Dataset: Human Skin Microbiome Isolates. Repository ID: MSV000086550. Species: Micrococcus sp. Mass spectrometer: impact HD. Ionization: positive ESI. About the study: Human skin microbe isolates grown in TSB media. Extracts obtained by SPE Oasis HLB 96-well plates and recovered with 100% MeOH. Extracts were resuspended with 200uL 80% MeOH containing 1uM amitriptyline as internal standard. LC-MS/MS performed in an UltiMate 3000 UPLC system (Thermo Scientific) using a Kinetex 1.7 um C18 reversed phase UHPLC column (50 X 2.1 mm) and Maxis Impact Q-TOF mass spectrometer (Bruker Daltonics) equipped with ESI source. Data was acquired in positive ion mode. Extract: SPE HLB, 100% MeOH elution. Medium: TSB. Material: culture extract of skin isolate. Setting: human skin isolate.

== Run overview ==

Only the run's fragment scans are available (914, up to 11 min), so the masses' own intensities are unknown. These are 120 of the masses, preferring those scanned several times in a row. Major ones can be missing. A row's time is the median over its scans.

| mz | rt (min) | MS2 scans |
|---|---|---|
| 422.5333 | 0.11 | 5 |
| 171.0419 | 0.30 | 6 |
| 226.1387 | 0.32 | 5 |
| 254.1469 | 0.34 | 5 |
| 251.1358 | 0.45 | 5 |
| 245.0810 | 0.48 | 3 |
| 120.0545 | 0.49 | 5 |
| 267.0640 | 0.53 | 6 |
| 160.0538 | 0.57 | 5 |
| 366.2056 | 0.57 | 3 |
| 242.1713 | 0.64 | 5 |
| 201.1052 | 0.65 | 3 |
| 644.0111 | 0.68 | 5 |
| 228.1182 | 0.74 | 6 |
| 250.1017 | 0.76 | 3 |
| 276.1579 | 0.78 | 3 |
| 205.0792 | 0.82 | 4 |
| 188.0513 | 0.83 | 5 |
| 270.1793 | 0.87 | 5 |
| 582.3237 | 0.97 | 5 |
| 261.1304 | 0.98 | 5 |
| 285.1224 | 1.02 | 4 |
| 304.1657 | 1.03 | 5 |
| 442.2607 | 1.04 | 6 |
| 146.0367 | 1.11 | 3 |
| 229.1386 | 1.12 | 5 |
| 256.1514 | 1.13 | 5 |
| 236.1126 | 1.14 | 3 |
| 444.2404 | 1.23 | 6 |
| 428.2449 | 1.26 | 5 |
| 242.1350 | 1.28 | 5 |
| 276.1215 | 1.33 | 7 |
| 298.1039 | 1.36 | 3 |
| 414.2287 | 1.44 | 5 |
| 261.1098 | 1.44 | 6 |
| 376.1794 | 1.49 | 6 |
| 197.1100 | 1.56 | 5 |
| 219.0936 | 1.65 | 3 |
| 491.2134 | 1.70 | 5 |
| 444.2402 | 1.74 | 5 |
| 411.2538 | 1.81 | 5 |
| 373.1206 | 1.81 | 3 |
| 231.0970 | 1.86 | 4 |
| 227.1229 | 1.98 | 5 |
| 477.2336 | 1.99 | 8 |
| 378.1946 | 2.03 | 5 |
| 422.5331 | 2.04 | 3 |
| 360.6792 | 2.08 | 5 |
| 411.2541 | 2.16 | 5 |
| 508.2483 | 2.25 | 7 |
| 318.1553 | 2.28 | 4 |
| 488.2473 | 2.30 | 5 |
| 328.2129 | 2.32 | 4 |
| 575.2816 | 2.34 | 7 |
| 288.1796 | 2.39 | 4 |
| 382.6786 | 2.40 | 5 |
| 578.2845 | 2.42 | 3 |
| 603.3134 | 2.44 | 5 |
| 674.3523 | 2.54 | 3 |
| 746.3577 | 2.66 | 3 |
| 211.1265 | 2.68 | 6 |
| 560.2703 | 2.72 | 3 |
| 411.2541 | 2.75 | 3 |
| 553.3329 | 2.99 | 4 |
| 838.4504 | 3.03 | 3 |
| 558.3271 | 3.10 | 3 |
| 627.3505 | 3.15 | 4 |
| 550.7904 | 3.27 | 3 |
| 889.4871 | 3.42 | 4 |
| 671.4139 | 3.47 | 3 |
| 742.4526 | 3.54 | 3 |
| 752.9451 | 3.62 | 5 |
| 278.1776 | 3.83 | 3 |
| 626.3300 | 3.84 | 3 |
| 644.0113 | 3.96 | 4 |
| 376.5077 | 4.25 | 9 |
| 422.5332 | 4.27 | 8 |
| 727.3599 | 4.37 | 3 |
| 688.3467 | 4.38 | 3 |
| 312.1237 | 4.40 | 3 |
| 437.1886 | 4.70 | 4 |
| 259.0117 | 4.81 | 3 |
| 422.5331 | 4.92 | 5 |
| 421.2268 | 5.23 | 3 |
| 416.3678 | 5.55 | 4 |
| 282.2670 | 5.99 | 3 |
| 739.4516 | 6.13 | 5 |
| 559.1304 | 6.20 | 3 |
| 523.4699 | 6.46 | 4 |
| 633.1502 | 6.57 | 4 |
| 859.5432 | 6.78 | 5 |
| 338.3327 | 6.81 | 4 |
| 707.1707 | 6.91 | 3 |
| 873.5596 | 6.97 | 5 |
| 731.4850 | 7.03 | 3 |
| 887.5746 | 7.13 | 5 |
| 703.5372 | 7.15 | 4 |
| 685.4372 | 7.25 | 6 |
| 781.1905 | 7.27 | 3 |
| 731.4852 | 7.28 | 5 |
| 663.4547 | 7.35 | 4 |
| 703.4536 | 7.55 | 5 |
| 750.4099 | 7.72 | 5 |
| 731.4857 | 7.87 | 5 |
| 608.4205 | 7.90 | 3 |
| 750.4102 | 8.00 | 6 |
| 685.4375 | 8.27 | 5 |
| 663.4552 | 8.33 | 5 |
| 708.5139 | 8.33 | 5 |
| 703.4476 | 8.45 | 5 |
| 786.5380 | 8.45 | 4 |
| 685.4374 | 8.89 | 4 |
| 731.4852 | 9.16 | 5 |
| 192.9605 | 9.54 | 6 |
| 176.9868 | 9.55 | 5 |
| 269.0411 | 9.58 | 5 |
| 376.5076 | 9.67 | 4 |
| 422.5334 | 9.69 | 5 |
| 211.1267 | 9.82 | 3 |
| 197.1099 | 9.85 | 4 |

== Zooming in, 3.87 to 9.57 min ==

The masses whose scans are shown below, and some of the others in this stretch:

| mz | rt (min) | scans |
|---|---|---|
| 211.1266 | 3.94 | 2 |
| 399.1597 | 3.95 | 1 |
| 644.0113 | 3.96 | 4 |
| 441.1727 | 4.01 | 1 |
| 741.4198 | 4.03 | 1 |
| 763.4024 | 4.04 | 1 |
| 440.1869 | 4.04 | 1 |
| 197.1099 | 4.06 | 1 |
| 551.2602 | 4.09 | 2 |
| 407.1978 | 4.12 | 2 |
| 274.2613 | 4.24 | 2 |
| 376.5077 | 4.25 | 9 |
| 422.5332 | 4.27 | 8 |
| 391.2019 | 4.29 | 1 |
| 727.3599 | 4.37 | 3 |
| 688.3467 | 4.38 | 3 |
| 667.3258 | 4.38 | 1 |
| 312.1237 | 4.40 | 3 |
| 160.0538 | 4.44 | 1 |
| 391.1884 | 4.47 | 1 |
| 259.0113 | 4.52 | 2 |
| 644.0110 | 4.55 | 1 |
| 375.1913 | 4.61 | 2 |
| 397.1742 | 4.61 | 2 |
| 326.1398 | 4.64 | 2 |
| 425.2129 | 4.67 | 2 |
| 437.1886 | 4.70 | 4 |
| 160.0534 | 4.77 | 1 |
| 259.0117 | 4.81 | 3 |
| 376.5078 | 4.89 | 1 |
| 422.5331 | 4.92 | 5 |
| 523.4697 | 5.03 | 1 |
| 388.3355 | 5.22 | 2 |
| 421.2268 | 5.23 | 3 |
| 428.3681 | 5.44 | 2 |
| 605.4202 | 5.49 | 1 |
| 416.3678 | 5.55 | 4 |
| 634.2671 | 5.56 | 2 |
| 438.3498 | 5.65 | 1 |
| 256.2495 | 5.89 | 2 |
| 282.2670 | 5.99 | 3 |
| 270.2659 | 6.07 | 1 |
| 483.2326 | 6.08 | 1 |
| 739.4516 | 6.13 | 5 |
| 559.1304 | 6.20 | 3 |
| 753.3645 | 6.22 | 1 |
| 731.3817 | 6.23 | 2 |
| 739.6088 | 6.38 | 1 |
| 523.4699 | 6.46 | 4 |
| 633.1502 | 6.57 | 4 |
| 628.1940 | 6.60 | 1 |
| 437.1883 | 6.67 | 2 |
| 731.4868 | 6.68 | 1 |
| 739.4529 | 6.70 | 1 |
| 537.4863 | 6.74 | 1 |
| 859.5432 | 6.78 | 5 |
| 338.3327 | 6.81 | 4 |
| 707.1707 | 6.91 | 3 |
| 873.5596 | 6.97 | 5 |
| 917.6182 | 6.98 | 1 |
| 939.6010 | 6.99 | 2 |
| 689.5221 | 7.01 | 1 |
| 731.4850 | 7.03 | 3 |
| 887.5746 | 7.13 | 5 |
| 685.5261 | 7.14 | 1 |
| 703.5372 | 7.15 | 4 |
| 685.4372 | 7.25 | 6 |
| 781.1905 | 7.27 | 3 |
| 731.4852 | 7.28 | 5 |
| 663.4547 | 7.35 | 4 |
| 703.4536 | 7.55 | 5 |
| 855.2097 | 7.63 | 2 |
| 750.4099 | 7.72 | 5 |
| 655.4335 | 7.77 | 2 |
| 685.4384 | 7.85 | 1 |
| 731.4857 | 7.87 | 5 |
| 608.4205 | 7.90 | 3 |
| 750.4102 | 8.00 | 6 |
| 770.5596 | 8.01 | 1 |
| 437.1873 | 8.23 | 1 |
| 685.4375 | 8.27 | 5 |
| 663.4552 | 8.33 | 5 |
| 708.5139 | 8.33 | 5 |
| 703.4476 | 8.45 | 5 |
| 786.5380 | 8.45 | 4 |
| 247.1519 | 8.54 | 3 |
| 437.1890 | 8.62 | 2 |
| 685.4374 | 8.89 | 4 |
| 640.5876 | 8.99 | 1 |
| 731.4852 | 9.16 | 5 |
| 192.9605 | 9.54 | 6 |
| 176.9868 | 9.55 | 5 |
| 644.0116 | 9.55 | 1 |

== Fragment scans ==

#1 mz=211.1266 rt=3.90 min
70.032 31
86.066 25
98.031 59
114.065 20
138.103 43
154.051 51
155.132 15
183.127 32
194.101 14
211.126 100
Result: Losses from the precursor: NH3 to 194.101. No confident formula. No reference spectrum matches.

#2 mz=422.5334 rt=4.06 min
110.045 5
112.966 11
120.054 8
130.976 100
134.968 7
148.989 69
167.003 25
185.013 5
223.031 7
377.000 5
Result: Likely inorganic or metal-containing ion. (p = 0.80)

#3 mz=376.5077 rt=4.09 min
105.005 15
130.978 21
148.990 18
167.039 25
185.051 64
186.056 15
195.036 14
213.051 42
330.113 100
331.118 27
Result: Likely inorganic or metal-containing ion. A better scan would help confirm this. (p = 0.78)

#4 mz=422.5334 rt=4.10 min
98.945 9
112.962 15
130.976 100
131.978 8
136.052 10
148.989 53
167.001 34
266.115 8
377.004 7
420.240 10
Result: Likely inorganic or metal-containing ion. (p = 0.80)

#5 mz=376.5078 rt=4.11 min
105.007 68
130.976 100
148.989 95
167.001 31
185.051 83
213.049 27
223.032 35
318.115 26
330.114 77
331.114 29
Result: Likely inorganic or metal-containing ion. A better scan would help confirm this. (p = 0.78)

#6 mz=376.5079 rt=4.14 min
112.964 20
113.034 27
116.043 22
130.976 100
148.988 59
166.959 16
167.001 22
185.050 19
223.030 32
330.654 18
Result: Likely inorganic or metal-containing ion. A better scan would help confirm this. (p = 0.77)

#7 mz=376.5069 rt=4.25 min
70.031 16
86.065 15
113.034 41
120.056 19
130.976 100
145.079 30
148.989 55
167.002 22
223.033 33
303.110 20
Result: Likely inorganic or metal-containing ion. A better scan would help confirm this. (p = 0.78)

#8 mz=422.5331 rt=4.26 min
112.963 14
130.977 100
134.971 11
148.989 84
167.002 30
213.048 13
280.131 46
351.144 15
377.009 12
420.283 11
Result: Likely inorganic or metal-containing ion. A better scan would help confirm this. (p = 0.78)

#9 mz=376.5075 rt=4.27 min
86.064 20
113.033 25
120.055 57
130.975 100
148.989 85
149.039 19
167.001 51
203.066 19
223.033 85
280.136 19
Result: Likely inorganic or metal-containing ion. A better scan would help confirm this. (p = 0.78)

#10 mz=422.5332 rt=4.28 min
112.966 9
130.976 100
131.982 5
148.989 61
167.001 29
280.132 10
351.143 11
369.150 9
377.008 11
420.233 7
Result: Likely inorganic or metal-containing ion. (p = 0.80)

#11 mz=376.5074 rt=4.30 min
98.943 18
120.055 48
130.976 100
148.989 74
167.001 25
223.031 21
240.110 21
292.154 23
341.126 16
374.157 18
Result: Likely inorganic or metal-containing ion. A better scan would help confirm this. (p = 0.78)

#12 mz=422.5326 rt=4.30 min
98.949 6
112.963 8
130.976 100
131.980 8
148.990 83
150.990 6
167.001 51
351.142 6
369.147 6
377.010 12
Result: Likely inorganic or metal-containing ion. (p = 0.80)

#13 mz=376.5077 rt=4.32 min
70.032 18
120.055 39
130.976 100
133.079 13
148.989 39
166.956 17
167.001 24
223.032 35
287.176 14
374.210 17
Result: Likely inorganic or metal-containing ion. A better scan would help confirm this. (p = 0.78)

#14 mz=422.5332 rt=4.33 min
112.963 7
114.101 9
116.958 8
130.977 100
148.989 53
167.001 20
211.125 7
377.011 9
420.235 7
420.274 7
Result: Likely inorganic or metal-containing ion. (p = 0.80)

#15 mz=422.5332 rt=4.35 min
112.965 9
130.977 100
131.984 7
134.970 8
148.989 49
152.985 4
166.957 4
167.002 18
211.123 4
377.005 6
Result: Likely inorganic or metal-containing ion. (p = 0.80)

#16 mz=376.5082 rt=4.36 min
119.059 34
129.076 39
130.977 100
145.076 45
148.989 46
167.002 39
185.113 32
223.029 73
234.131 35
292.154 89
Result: Likely inorganic or metal-containing ion. A better scan would help confirm this. (p = 0.78)

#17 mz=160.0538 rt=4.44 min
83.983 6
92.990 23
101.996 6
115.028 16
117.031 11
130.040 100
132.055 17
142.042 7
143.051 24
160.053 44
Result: No confident formula. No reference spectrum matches.

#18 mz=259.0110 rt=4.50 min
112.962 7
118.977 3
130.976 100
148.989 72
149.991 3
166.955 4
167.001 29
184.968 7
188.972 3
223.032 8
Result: Likely inorganic or metal-containing ion. A better scan would help confirm this. (p = 0.78)

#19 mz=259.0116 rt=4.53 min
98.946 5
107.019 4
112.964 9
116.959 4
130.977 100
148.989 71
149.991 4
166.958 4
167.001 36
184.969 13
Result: Likely inorganic or metal-containing ion. A better scan would help confirm this. (p = 0.54)

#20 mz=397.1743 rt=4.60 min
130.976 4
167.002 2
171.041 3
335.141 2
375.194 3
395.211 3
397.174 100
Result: Ion formula probably C20H26N2NaO5+. A better scan would help confirm this.

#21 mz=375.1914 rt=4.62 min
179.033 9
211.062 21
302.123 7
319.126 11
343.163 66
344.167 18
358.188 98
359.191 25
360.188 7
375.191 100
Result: Ion formula probably C20H27N2O5+. This ion alone may not settle the call.

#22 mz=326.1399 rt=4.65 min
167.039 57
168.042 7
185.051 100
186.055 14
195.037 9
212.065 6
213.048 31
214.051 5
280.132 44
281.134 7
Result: Ion formula probably C19H20NO4+. Much of the strong signal is not assigned to this ion.

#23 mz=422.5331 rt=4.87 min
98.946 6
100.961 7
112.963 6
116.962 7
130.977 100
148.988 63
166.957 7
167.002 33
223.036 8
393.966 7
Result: Likely inorganic or metal-containing ion. (p = 0.80)

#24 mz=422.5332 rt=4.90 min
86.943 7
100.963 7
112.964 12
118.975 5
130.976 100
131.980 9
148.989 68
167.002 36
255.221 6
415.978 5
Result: Likely inorganic or metal-containing ion. (p = 0.80)

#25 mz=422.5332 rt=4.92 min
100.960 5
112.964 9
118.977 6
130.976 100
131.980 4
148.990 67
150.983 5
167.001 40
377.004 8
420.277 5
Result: Likely inorganic or metal-containing ion. (p = 0.80)

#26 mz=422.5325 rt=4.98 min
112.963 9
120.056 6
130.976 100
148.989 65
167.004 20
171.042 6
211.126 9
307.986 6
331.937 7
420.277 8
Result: Likely inorganic or metal-containing ion. (p = 0.80)

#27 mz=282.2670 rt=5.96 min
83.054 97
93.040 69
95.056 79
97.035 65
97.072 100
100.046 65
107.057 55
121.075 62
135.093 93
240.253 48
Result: No confident formula. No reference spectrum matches.

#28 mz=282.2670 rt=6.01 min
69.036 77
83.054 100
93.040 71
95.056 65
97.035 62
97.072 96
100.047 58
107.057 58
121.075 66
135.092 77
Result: No confident formula. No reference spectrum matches.

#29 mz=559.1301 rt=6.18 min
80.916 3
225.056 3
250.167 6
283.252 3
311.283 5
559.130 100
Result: Ion formula probably C26H25ClN6NaO3S+. A better scan would help confirm this.

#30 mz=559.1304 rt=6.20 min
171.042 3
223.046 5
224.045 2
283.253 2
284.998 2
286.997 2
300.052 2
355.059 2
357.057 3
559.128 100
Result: Ion formula probably C26H25ClN6NaO3S+. A better scan would help confirm this. (p = 0.69).
Ranked candidates for C26H25ClN6O3S [M+Na]+:
N#CCCN(C1CCCC1)S(=O)(=O)c1ccc(Nc2ncc3c(n2)-c2ccc(Cl)cc2NC(=O)C3)cc1 (8%)
[C-]#[N+]CCN(C1CCCC1)S(=O)(=O)c1ccc(Nc2ncc3c(n2)-c2ccc(Cl)cc2NC(=O)C3)cc1 (3%)
something else (89%)

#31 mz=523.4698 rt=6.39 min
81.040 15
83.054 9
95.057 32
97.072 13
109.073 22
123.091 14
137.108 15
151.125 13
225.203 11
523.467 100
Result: By mass alone: 123.091 C7H11N2+. No confident formula. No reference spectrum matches.

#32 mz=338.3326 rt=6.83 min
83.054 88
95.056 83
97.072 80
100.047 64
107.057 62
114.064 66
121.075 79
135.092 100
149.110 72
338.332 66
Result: No confident formula. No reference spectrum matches.

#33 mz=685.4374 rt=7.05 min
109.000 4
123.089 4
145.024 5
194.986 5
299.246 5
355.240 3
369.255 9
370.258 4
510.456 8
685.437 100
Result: Ion formula probably C37H67O7P2+. A better scan would help confirm this.

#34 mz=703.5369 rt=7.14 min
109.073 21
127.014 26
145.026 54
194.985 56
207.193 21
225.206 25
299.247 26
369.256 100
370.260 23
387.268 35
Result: No confident formula. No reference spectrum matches.

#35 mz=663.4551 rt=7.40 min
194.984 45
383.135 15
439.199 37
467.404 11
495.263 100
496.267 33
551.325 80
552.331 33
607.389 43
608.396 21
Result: Tris(2,4-di-tert-butylphenyl)phosphate, CC(C)(C)c1ccc(OP(=O)(Oc2ccc(C(C)(C)C)cc2C(C)(C)C)Oc2ccc(C(C)(C)C)cc2C(C)(C)C)c(C(C)(C)C)c1; C42H63O4P, [M+H]+. No standard was run.

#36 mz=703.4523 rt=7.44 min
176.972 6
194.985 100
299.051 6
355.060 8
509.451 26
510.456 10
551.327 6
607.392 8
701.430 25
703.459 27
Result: Ion formula probably C35H69NaO10P+. This ion alone may not settle the call.

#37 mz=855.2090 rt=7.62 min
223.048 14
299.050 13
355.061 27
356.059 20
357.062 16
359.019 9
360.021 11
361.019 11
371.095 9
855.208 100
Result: Ion formula probably C42H40NaO18+. A better scan would help confirm this. (p = 0.61).
Peak formulas, by exact mass:
855.208 C42H40NaO18+ (precursor)
371.095 C14H20NaO10+
361.019 C16H9O10+

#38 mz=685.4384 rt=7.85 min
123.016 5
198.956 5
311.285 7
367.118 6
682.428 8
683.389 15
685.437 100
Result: Composition C42H63NaO4P+; not identified further. This ion alone may not settle the call.

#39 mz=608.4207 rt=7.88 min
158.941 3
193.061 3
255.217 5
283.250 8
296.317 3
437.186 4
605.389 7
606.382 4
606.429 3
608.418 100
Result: Ion formula probably C31H64NO6P2+. A better scan would help confirm this.

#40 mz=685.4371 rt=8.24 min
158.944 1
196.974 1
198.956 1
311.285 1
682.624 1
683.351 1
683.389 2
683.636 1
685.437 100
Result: Composition C42H63NaO4P+; not identified further. This ion alone may not settle the call.

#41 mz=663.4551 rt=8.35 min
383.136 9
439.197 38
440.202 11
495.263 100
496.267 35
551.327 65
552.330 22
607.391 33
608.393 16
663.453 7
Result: C42H63O4P, seen as [M+H]+. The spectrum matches Tris(2,4-di-tert-butylphenyl)phosphate, CC(C)(C)c1ccc(OP(=O)(Oc2ccc(C(C)(C)C)cc2C(C)(C)C)Oc2ccc(C(C)(C)C)cc2C(C)(C)C)c(C(C)(C)C)c1 (MSI level 2). A positional isomer or stereoisomer could give the same spectrum.
Peak formulas, by exact mass:
663.453 C42H64O4P+ (precursor)
607.391 C38H56O4P+ (loss of C4H8)
551.327 C34H48O4P+

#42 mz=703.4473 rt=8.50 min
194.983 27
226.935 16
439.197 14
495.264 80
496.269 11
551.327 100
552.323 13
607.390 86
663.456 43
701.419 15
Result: Ion formula probably C42H65NaO5P+. (p = 0.87).
Peak formulas, by exact mass:
194.983 C6H5NaO4P+

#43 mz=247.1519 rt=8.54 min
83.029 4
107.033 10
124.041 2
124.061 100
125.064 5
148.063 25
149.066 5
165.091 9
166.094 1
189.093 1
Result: No confident formula. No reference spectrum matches.

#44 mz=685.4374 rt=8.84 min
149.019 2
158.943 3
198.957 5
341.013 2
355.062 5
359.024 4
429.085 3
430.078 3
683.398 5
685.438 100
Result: Ion formula probably C42H63NaO4P+. This ion alone may not settle the call.

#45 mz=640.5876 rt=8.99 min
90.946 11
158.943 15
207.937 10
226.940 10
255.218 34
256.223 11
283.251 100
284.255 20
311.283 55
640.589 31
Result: Ion formula probably C39H78NO5+. (p = 0.69)

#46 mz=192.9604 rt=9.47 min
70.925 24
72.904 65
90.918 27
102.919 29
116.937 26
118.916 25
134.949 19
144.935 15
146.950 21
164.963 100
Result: Likely inorganic or metal-containing ion. (p = 0.80)

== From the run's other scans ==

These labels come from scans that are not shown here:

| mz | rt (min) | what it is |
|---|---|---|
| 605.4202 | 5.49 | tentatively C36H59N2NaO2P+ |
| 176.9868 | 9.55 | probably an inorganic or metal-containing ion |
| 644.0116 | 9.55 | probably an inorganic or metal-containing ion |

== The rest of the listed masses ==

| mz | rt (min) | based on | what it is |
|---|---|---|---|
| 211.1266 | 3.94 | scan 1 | no label |
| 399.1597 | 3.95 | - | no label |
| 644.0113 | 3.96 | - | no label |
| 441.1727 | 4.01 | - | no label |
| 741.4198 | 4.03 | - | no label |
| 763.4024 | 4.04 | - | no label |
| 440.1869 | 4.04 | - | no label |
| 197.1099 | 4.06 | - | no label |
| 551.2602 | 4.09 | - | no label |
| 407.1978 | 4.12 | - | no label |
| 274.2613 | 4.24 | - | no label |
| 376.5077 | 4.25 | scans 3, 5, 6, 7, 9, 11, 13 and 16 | probably an inorganic or metal-containing ion |
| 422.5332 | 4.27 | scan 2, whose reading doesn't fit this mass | no label |
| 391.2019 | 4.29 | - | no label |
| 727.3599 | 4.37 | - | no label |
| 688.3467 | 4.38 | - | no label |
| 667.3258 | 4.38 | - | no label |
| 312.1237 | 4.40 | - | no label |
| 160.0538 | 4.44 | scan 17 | no label |
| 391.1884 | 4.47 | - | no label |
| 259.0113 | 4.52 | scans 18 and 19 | probably an inorganic or metal-containing ion |
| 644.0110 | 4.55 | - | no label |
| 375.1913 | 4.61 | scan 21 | tentatively C20H27N2O5+ |
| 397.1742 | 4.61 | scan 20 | tentatively C20H26N2NaO5+ |
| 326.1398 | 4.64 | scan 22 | tentatively C19H20NO4+ (the spectrum may be mixed) |
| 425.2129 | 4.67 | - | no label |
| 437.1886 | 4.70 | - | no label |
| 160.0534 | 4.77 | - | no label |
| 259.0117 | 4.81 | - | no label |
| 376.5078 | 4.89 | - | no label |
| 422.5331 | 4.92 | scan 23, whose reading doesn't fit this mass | no label |
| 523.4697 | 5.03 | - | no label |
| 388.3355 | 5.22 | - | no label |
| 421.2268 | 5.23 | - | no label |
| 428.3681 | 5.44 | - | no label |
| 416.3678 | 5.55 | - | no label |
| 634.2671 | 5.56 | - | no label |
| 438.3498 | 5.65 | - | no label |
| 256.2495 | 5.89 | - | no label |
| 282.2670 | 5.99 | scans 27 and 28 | no label |
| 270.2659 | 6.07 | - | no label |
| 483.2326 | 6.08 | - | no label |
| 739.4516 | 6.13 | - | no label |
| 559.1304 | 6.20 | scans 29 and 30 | tentatively C26H25ClN6NaO3S+ |
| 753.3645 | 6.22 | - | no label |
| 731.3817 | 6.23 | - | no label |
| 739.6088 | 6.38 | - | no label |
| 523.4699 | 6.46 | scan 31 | no label |
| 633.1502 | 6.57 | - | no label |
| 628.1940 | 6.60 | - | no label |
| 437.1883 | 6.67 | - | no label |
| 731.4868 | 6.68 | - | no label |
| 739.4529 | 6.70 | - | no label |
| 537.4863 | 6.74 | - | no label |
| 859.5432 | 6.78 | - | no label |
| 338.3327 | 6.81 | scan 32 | no label |
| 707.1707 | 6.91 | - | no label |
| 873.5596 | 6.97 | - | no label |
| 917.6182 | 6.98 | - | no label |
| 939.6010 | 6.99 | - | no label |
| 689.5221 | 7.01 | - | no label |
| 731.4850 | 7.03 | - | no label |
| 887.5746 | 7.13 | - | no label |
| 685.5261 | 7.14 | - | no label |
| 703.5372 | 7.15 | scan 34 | no label |
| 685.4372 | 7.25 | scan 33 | tentatively C37H67O7P2+ |
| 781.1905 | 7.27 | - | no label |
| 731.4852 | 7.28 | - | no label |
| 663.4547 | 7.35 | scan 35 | likely Tris(2,4-di-tert-butylphenyl)phosphate, C42H63O4P [M+H]+, usually a lab contaminant |
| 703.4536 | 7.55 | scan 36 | tentatively C35H69NaO10P+ |
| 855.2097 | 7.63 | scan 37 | tentatively C42H40NaO18+ |
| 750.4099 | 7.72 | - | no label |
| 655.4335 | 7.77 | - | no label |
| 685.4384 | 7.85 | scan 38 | probably C42H63NaO4P+ |
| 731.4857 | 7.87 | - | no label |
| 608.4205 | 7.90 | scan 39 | tentatively C31H64NO6P2+ |
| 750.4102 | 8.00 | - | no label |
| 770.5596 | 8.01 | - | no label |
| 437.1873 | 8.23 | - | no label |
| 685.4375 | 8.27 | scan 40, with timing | probably [M+Na]+ of the molecule that gives 663.4552 (putatively Tris(2,4-di-tert-butylphenyl)phosphate), usually a lab contaminant |
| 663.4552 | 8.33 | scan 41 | putatively Tris(2,4-di-tert-butylphenyl)phosphate, C42H63O4P [M+H]+, usually a lab contaminant |
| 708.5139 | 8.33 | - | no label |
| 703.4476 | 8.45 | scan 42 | tentatively C42H65NaO5P+ |
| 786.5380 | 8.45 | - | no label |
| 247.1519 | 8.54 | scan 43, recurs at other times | no label (perhaps background, or a peak's tail) |
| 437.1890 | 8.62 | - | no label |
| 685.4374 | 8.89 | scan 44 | tentatively C42H63NaO4P+ |
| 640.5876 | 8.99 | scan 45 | tentatively C39H78NO5+ |
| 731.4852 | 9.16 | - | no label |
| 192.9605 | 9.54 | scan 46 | probably an inorganic or metal-containing ion |

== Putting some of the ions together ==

- At 8.33 min, 2 masses probably come from one molecule, putatively Tris(2,4-di-tert-butylphenyl)phosphate (C42H63O4P), usually a lab contaminant: 663.4552 [M+H]+ and 685.4375 [M+Na]+.